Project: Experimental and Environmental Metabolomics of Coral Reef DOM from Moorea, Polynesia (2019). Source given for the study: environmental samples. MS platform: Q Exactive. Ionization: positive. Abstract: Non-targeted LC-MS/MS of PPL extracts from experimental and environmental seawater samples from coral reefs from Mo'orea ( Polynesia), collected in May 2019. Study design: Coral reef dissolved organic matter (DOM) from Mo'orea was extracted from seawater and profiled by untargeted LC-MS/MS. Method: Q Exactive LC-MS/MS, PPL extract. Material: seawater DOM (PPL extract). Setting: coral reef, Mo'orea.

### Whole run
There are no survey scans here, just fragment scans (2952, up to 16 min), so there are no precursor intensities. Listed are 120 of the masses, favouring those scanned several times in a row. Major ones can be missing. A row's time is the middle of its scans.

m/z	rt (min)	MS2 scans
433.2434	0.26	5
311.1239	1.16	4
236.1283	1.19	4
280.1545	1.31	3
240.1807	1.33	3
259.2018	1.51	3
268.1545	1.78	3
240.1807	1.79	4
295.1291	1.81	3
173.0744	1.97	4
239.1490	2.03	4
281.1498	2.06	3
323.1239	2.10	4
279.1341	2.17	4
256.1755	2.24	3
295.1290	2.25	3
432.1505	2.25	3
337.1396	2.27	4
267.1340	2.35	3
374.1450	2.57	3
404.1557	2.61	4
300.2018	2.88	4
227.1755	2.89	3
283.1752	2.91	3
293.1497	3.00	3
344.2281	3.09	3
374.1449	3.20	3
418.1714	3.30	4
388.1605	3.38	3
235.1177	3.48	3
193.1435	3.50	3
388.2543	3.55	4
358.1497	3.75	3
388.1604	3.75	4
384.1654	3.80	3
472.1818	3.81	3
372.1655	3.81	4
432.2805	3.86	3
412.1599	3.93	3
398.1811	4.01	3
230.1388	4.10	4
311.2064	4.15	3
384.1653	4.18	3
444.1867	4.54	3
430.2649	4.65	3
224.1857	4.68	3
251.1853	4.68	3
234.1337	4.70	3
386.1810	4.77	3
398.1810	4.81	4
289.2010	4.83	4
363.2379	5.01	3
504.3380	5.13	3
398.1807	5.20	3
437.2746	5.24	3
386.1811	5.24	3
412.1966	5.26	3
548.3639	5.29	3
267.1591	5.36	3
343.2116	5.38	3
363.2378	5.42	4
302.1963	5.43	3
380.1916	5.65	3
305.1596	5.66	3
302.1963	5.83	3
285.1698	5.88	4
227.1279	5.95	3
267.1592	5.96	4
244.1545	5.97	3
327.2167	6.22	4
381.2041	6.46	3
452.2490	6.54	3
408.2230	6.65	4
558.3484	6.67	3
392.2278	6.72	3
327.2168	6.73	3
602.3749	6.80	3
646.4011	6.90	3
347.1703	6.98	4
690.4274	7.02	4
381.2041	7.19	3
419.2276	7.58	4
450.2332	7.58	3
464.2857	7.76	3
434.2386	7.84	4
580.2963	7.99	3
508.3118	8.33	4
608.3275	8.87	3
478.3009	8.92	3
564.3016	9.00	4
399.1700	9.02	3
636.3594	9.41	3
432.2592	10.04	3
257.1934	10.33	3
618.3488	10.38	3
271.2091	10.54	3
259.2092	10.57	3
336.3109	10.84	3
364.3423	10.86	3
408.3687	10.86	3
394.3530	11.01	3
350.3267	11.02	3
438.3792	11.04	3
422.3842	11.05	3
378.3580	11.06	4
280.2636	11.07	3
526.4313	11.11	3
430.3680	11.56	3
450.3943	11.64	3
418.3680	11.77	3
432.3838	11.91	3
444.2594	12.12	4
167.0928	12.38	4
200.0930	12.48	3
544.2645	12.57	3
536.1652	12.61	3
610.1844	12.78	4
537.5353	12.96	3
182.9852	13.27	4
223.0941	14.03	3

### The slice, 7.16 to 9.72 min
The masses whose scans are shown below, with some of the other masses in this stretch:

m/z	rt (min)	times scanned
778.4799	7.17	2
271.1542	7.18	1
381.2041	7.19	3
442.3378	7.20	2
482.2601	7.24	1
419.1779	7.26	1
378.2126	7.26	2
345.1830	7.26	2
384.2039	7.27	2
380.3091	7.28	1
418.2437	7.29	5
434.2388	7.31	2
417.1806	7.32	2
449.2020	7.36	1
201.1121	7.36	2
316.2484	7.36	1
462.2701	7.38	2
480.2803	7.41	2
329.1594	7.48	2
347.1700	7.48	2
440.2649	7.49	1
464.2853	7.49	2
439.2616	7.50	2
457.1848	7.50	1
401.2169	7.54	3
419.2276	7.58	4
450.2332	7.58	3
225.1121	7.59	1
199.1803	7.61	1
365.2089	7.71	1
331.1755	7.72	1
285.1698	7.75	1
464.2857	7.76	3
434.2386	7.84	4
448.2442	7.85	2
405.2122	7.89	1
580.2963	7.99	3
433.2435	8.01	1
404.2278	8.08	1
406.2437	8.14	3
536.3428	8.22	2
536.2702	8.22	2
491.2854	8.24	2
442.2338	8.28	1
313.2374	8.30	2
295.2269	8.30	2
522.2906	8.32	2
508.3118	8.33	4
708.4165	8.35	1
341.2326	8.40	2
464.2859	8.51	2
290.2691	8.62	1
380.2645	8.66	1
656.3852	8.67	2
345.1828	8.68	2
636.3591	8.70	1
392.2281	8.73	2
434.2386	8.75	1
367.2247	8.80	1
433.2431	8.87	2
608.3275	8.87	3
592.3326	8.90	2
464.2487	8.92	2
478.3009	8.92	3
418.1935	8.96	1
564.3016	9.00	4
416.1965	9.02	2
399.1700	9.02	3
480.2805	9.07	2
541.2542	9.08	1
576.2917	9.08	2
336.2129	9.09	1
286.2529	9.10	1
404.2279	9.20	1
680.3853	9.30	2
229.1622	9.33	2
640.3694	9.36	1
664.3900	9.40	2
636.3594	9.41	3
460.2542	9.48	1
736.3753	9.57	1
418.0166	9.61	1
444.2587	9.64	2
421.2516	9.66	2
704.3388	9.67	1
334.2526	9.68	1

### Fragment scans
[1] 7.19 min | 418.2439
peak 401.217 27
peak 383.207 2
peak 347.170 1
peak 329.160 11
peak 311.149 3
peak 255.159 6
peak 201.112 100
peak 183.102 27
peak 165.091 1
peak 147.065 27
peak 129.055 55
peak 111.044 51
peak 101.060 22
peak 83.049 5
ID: C20H32O8, [M+NH4]+: (AA-BD)2 cylic or an isomer (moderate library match). O=C1CCCCC(=O)OCCCCOC(=O)CCCCC(=O)OCCCCO1.
Peak formulas, by exact mass:
401.217 C20H33O8+
255.159 C14H23O4+
201.112 C10H17O4+
183.102 C10H15O3+
147.065 C6H11O4+
111.044 C6H7O2+
101.060 C5H9O2+
83.049 C5H7O+

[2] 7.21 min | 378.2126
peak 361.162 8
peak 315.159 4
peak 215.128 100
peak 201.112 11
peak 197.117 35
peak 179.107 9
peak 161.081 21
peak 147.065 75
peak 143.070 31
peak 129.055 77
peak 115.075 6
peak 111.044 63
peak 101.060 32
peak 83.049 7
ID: Ion C17H32NO8+, likely [M+NH4]+ of C17H28O8; structure open. (p = 0.91). Likely class: Carboxylic acids and derivatives.
Peak formulas, by exact mass:
215.128 C11H19O4+
201.112 C10H17O4+
197.117 C11H17O3+
179.107 C11H15O2+
161.081 C7H13O4+
147.065 C6H11O4+
143.070 C7H11O3+
115.075 C6H11O2+
111.044 C6H7O2+
101.060 C5H9O2+
83.049 C5H7O+

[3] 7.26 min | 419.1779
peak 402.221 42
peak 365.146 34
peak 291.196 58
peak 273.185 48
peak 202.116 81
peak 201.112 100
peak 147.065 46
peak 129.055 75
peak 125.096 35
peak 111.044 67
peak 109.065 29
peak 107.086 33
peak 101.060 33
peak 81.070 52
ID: Losses from the precursor: 3 H2O to 365.146. Low-mass fragments fit 147.065 C6H11O4+, 125.096 C8H13O+, 111.044 C6H7O2+, 109.065 C7H9O+, 107.086 C8H11+, 101.060 C5H9O2+, 81.070 C6H9+.

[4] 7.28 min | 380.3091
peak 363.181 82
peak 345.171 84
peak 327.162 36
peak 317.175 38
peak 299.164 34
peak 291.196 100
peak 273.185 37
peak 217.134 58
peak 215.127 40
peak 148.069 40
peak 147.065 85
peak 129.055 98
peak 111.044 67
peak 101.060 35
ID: Low-mass fragments fit 147.065 C6H11O4+, 111.044 C6H7O2+, 101.060 C5H9O2+.

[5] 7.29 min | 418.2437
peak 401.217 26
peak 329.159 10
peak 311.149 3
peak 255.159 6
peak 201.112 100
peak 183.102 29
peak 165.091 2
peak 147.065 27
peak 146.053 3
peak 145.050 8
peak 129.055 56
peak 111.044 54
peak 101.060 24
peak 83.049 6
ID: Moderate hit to (AA-BD)2 cylic, C1CCCC(=O)OCCCCOC(=O)CCCCC(=O)OCCCCOC1=O; C20H32O8 as [M+NH4]+. The formula is firmer than the structure.
Peak formulas, by exact mass:
401.217 C20H33O8+
255.159 C14H23O4+
201.112 C10H17O4+
183.102 C10H15O3+
147.065 C6H11O4+
111.044 C6H7O2+
101.060 C5H9O2+
83.049 C5H7O+

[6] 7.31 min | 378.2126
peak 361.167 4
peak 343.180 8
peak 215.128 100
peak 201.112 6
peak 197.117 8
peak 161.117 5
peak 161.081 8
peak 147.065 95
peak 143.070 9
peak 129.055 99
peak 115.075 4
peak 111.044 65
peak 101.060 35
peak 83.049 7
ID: Ion C17H32NO8+, likely [M+NH4]+ of C17H28O8; structure open. (p = 0.95). Likely class: Carboxylic acids and derivatives.
Peak formulas, by exact mass:
215.128 C11H19O4+
201.112 C10H17O4+
197.117 C11H17O3+
161.117 C8H17O3+
161.081 C7H13O4+
147.065 C6H11O4+
143.070 C7H11O3+
111.044 C6H7O2+
101.060 C5H9O2+
83.049 C5H7O+

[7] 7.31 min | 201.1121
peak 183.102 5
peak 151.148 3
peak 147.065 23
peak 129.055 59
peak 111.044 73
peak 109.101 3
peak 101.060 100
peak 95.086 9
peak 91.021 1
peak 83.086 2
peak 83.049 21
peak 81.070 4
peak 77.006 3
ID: Composition C10H17O4+; not identified further. May be an in-source fragment. (p = 1.00).
Peak formulas, by exact mass:
183.102 C10H15O3+
147.065 C6H11O4+
111.044 C6H7O2+
101.060 C5H9O2+
95.086 C7H11+
83.049 C5H7O+

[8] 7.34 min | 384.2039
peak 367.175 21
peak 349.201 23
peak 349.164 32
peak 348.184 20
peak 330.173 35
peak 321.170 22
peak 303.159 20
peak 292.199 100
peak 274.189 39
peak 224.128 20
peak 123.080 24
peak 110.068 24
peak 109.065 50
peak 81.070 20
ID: Losses from the precursor: 3 H2O to 330.173. Low-mass fragments fit 123.080 C8H11O+, 109.065 C7H9O+, 81.070 C6H9+.

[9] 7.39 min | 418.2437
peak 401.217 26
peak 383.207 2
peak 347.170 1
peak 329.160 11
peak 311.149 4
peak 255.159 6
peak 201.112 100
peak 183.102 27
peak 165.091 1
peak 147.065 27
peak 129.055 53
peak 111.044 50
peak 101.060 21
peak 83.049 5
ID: Level 3: C20H32O8 | [M+NH4]+ | (AA-BD)2 cylic or isomer | O=C1CCCCC(=O)OCCCCOC(=O)CCCCC(=O)OCCCCO1.
Peak formulas, by exact mass:
401.217 C20H33O8+
255.159 C14H23O4+
201.112 C10H17O4+
183.102 C10H15O3+
147.065 C6H11O4+
111.044 C6H7O2+
101.060 C5H9O2+
83.049 C5H7O+

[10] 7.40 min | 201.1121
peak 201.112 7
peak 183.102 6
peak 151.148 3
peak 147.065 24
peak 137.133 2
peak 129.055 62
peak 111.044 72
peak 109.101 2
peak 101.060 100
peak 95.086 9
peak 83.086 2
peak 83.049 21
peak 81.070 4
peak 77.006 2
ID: Composition C10H17O4+; not identified further. May be an in-source fragment. (p = 1.00).
Peak formulas, by exact mass:
201.112 C10H17O4+ precursor
183.102 C10H15O3+
147.065 C6H11O4+
111.044 C6H7O2+
101.060 C5H9O2+
95.086 C7H11+
83.049 C5H7O+
81.070 C6H9+

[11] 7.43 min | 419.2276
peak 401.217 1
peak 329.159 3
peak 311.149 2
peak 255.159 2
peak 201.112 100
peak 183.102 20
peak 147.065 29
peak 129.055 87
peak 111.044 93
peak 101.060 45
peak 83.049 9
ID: Tentative: (AA-BD)2 linear (C20H34O9, [M+H]+), O=C(O)CCCCC(=O)OCCCCOC(=O)CCCCC(=O)OCCCCO, or a close isomer.
Peak formulas, by exact mass:
401.217 C20H33O8+
329.159 C16H25O7+
255.159 C14H23O4+
201.112 C10H17O4+
183.102 C10H15O3+
147.065 C6H11O4+
111.044 C6H7O2+
101.060 C5H9O2+
83.049 C5H7O+

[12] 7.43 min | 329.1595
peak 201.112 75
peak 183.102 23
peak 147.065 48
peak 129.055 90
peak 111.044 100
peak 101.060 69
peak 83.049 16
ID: Composition C16H25O7+; not identified further. (p = 0.99).
Peak formulas, by exact mass:
201.112 C10H17O4+
183.102 C10H15O3+
147.065 C6H11O4+
111.044 C6H7O2+
101.060 C5H9O2+
83.049 C5H7O+

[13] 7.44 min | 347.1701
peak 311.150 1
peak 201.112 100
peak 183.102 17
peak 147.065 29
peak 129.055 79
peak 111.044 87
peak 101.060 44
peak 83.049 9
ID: Ion C16H27O8+, likely [M+H]+ of C16H26O8; structure open. (p = 0.92).
Peak formulas, by exact mass:
201.112 C10H17O4+
183.102 C10H15O3+
147.065 C6H11O4+
111.044 C6H7O2+
101.060 C5H9O2+
83.049 C5H7O+
Chance of each structure for C16H26O8 [M+H]+:
6-[4-(5-carboxypentanoyloxy)butoxy]-6-oxohexanoic acid, O=C(O)CCCCC(=O)OCCCCOC(=O)CCCCC(=O)O (0.42)
6-[3-(5-carboxypentanoyloxy)butoxy]-6-oxohexanoic acid, CC(CCOC(=O)CCCCC(=O)O)OC(=O)CCCCC(=O)O (0.15)
CC(COC(=O)CCCCC(=O)O)COC(=O)CCCCC(=O)O (0.05)
none of these (0.38)

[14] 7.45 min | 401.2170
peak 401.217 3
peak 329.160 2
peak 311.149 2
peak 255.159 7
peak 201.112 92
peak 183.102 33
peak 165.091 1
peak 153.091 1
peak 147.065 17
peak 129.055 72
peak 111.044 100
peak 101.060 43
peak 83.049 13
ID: Composition C20H33O8+; not identified further. (p = 1.00). Likely class: Carboxylic acids and derivatives.
Peak formulas, by exact mass:
401.217 C20H33O8+ precursor
255.159 C14H23O4+
201.112 C10H17O4+
183.102 C10H15O3+
147.065 C6H11O4+
111.044 C6H7O2+
101.060 C5H9O2+
83.049 C5H7O+

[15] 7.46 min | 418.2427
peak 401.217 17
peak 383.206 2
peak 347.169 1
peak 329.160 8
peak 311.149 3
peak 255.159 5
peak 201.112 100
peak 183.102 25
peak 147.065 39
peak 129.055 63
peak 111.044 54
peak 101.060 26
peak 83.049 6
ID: Tentative: (AA-BD)2 cylic (C20H32O8, [M+NH4]+), O=C1CCCCC(=O)OCCCCOC(=O)CCCCC(=O)OCCCCO1, or a close isomer.
Peak formulas, by exact mass:
401.217 C20H33O8+
255.159 C14H23O4+
201.112 C10H17O4+
183.102 C10H15O3+
147.065 C6H11O4+
111.044 C6H7O2+
101.060 C5H9O2+
83.049 C5H7O+

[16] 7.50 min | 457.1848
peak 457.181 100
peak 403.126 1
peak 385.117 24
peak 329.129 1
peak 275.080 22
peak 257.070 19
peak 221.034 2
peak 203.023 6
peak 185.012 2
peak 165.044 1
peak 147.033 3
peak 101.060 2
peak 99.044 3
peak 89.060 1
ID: Appears at about the same time as scan 11, and the two masses fit one molecule, C20H34O9, as [M+H]+ there and [M+K]+ here. Without that clue: Low-mass fragments fit 101.060 C5H9O2+, 99.044 C5H7O2+, 89.060 C4H9O2+.

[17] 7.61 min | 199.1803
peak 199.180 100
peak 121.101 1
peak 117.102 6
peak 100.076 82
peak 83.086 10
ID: Ion C11H23N2O+, likely [M+H]+ of C11H22N2O; structure open. (p = 0.90).
Peak formulas, by exact mass:
199.180 C11H23N2O+ precursor
117.102 C5H13N2O+
100.076 C5H10NO+
83.086 C6H11+

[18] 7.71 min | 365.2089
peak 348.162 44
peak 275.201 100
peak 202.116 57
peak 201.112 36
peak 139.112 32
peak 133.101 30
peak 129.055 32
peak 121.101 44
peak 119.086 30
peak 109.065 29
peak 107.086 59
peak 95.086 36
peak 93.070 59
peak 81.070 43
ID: Low-mass fragments fit 139.112 C9H15O+, 133.101 C10H13+, 121.101 C9H13+, 119.086 C9H11+, 109.065 C7H9O+, 107.086 C8H11+, 95.086 C7H11+, 93.070 C7H9+, 81.070 C6H9+.

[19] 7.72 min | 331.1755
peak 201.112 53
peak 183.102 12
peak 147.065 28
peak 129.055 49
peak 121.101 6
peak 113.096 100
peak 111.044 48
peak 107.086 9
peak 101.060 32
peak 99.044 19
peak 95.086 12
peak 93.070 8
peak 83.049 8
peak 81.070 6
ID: Best ion formula, uncertain: C16H27O7+. (p = 0.72).
Peak formulas, by exact mass:
201.112 C10H17O4+
183.102 C10H15O3+
147.065 C6H11O4+
121.101 C9H13+
113.096 C7H13O+
111.044 C6H7O2+
107.086 C8H11+
101.060 C5H9O2+
99.044 C5H7O2+
95.086 C7H11+
93.070 C7H9+
83.049 C5H7O+
81.070 C6H9+

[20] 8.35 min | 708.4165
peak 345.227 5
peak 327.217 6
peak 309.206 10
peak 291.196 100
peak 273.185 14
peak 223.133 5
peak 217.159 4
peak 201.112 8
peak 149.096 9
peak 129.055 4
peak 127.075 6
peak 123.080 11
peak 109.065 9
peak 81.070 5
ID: Tentative formulas, best first: C34H62NO14+, score 0.70. Top candidate: [M+NH4]+ of C34H58O14. If C34H62NO14+: assigned product ions: 345.227 C18H33O6+, 327.217 C18H31O5+, 309.206 C18H29O4+, 291.196 C18H27O3+, 273.185 C18H25O2+, 223.133 C13H19O3+, 201.112 C10H17O4+, 149.096 C10H13O+, 127.075 C7H11O2+, 123.080 C8H11O+, 109.065 C7H9O+, 81.070 C6H9+.

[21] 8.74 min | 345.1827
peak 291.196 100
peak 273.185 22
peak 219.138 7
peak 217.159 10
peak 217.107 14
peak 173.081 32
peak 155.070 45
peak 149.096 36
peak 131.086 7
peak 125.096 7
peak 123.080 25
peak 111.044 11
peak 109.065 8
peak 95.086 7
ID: Low-mass fragments fit 173.081 C8H13O4+, 155.070 C8H11O3+, 149.096 C10H13O+, 131.086 C10H11+, 125.096 C8H13O+, 123.080 C8H11O+, 111.044 C6H7O2+, 109.065 C7H9O+, 95.086 C7H11+.

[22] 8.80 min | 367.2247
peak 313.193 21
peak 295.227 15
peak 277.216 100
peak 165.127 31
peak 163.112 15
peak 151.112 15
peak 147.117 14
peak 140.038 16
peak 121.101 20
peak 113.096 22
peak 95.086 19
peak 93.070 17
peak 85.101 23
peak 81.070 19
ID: Best ion formula, uncertain: C18H36ClO5+. (p = 0.61).
Peak formulas, by exact mass:
313.193 C18H30ClO2+
295.227 C18H31O3+
277.216 C18H29O2+
165.127 C11H17O+
163.112 C11H15O+
151.112 C10H15O+
147.117 C11H15+
121.101 C9H13+
113.096 C7H13O+
95.086 C7H11+
93.070 C7H9+
85.101 C6H13+
81.070 C6H9+

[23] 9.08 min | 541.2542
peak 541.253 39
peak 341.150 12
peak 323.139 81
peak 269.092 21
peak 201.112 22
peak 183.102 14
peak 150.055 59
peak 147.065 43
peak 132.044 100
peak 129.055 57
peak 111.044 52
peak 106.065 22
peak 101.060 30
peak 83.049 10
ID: Best ion formula, uncertain: C29H37N2O8+. Another ion of the same compound would help confirm this. (p = 0.83).
Peak formulas, by exact mass:
541.253 C29H37N2O8+ precursor
341.150 C19H21N2O4+
323.139 C19H19N2O3+
269.092 C15H13N2O3+
201.112 C10H17O4+
183.102 C10H15O3+
150.055 C8H8NO2+
147.065 C6H11O4+
132.044 C8H6NO+
111.044 C6H7O2+
106.065 C7H8N+
101.060 C5H9O2+
83.049 C5H7O+

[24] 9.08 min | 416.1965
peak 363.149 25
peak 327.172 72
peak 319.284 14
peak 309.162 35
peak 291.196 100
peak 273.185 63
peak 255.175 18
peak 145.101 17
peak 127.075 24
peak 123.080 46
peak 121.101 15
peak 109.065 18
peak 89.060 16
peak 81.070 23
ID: Low-mass fragments fit 145.101 C11H13+, 127.075 C7H11O2+, 123.080 C8H11O+, 121.101 C9H13+, 109.065 C7H9O+, 89.060 C4H9O2+, 81.070 C6H9+.

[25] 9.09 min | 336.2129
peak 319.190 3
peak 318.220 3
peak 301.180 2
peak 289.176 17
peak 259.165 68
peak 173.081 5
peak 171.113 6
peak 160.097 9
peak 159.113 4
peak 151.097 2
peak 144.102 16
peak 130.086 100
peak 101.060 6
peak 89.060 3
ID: Best ion formula, uncertain: C14H30N3O6+. (p = 0.75).
Peak formulas, by exact mass:
289.176 C13H25N2O5+
259.165 C12H23N2O4+
173.081 C8H13O4+
171.113 C8H15N2O2+
160.097 C7H14NO3+
144.102 C7H14NO2+
130.086 C6H12NO2+
101.060 C5H9O2+

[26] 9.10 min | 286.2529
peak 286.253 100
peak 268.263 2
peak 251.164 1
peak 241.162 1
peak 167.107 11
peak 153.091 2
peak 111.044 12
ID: No confident match or formula.

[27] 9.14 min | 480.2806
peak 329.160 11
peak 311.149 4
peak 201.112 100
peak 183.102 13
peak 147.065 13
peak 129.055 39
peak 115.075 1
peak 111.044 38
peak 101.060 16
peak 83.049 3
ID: [M+NH4]+ of C22H38O10; a weak lead is O=C(CCCCC(=O)OCCCCOC(=O)CCC(=O)OCCCCO)OCCCCO or something close to it. (p = 0.52).
Peak formulas, by exact mass:
201.112 C10H17O4+
183.102 C10H15O3+
147.065 C6H11O4+
111.044 C6H7O2+
101.060 C5H9O2+

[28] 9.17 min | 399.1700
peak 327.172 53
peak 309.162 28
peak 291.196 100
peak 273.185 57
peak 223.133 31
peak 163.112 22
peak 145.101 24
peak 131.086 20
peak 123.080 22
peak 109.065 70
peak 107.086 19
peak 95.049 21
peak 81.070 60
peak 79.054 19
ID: Low-mass fragments fit 163.112 C11H15O+, 145.101 C11H13+, 131.086 C10H11+, 123.080 C8H11O+, 109.065 C7H9O+, 107.086 C8H11+, 95.049 C6H7O+, 81.070 C6H9+, 79.054 C6H7+.

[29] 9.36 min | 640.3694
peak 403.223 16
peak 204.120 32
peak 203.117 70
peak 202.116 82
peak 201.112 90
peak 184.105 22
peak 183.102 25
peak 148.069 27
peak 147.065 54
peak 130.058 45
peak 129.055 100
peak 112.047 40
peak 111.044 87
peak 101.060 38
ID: Low-mass fragments fit 147.065 C6H11O4+, 111.044 C6H7O2+, 101.060 C5H9O2+.

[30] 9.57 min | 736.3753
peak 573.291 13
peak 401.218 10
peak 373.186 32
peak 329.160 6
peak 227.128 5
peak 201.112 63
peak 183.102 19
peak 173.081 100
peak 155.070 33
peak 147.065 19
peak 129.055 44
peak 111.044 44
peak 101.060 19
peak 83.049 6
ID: Ion C34H58NO16+, likely [M+NH4]+ of C34H54O16; structure open. (p = 0.90). Likely class: Carboxylic acids and derivatives.
Peak formulas, by exact mass:
573.291 C28H45O12+
401.218 C20H33O8+
373.186 C18H29O8+
329.160 C16H25O7+
227.128 C12H19O4+
201.112 C10H17O4+
183.102 C10H15O3+
173.081 C8H13O4+
155.070 C8H11O3+
147.065 C6H11O4+
111.044 C6H7O2+
101.060 C5H9O2+
83.049 C5H7O+

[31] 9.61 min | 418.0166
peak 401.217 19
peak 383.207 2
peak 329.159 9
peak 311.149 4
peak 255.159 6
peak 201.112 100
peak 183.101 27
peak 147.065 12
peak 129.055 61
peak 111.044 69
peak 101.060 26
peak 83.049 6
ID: Low-mass fragments fit 147.065 C6H11O4+, 111.044 C6H7O2+, 101.060 C5H9O2+, 83.049 C5H7O+.

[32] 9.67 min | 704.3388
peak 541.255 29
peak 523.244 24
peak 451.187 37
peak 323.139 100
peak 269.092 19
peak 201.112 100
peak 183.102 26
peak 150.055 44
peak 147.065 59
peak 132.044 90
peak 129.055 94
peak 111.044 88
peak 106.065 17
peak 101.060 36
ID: Tentative formulas, best first: C35H50N3O12+, score 0.16. Low-mass fragments fit 147.065 C6H11O4+, 111.044 C6H7O2+, 106.065 C7H8N+, 101.060 C5H9O2+.

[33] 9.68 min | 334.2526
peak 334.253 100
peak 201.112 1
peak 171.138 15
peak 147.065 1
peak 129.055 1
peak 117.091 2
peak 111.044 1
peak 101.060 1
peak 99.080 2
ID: Low-mass fragments fit 171.138 C10H19O2+, 117.091 C6H13O2+, 111.044 C6H7O2+, 101.060 C5H9O2+, 99.080 C6H11O+.

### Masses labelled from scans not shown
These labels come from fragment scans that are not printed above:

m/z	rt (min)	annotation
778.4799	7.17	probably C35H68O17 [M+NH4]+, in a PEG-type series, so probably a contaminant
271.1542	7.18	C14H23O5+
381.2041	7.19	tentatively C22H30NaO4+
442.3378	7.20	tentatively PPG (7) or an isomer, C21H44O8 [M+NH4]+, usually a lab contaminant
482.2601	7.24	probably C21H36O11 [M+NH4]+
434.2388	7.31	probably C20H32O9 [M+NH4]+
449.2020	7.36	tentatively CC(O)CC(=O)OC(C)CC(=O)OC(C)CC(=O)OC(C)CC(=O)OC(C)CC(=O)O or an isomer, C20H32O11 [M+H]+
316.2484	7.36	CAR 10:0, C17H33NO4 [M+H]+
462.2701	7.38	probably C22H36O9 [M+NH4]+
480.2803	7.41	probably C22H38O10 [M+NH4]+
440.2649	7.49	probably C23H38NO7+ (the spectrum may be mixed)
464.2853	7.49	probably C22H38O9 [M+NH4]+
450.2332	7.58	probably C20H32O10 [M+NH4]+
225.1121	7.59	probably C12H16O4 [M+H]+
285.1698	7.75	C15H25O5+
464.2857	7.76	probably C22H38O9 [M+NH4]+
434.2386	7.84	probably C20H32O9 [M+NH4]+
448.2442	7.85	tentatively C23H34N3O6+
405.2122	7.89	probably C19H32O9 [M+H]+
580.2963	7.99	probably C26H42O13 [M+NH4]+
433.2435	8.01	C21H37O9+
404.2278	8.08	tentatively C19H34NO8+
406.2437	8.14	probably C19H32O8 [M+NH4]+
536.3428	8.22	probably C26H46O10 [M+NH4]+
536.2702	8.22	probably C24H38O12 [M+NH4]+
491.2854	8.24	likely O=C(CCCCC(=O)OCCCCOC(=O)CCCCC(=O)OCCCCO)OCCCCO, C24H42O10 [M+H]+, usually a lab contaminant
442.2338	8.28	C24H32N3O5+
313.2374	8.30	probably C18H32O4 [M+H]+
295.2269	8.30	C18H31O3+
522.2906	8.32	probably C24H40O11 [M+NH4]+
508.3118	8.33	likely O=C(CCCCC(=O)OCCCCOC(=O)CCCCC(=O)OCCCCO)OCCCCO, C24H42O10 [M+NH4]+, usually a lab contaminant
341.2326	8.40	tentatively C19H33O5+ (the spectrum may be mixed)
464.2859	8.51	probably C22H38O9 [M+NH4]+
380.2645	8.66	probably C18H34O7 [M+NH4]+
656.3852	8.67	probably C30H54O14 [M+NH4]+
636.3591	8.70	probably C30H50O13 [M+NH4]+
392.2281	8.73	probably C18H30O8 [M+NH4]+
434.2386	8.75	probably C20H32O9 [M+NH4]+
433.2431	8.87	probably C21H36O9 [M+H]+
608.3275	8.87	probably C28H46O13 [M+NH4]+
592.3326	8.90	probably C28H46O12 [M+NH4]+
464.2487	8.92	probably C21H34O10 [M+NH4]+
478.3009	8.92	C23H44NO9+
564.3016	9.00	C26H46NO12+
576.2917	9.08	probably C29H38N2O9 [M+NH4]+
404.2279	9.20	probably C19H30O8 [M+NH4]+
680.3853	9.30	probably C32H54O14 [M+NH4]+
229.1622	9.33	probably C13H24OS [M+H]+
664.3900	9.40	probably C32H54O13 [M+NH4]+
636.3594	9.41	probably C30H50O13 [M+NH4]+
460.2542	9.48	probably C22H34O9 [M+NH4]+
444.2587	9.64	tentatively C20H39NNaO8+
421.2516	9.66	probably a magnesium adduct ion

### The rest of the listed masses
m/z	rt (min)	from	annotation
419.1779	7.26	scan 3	unlabelled
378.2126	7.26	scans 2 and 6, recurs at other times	probably C17H28O8 [M+NH4]+ (perhaps background, or a peak's tail)
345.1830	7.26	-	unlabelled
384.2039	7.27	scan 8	unlabelled
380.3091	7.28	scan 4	unlabelled
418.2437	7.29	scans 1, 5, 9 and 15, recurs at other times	tentatively (AA-BD)2 cylic or an isomer, C20H32O8 [M+NH4]+, usually a lab contaminant (perhaps background, or a peak's tail)
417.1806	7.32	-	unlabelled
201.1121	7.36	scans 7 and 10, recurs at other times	C10H17O4+ (perhaps background, or a peak's tail)
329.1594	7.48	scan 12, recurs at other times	C16H25O7+ (perhaps background, or a peak's tail)
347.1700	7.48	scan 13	probably C16H26O8 [M+H]+
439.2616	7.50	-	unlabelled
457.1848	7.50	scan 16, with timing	probably [M+K]+ of the molecule that gives 419.2276 (tentatively (AA-BD)2 linear or an isomer), usually a lab contaminant
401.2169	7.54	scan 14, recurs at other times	C20H33O8+ (perhaps background, or a peak's tail)
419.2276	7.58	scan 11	tentatively (AA-BD)2 linear or an isomer, C20H34O9 [M+H]+, usually a lab contaminant
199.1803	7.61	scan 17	probably C11H22N2O [M+H]+
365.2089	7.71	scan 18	unlabelled
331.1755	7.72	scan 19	tentatively C16H27O7+
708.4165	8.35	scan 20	unlabelled
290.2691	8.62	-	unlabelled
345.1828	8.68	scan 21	unlabelled
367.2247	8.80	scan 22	tentatively C18H36ClO5+
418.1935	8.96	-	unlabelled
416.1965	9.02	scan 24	unlabelled
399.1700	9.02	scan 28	unlabelled
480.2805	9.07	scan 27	tentatively O=C(CCCCC(=O)OCCCCOC(=O)CCC(=O)OCCCCO)OCCCCO or an isomer, C22H38O10 [M+NH4]+, usually a lab contaminant
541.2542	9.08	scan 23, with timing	probably [M+H-H2O]+ of the molecule that gives 576.2917 (C29H38N2O9)
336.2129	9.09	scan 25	tentatively C14H30N3O6+
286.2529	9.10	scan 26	unlabelled
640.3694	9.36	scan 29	unlabelled
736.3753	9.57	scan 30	probably C34H54O16 [M+NH4]+
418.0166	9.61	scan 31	unlabelled
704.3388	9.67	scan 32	unlabelled
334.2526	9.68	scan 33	unlabelled

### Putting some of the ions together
- At 7.58 min, 2 masses probably come from one molecule, tentatively (AA-BD)2 linear or an isomer (C20H34O9), usually a lab contaminant: 419.2276 [M+H]+ and 457.1848 [M+K]+.
- At 9.08 min, 2 masses probably come from one molecule, C29H38N2O9: 576.2917 [M+NH4]+ and 541.2542 [M+H-H2O]+.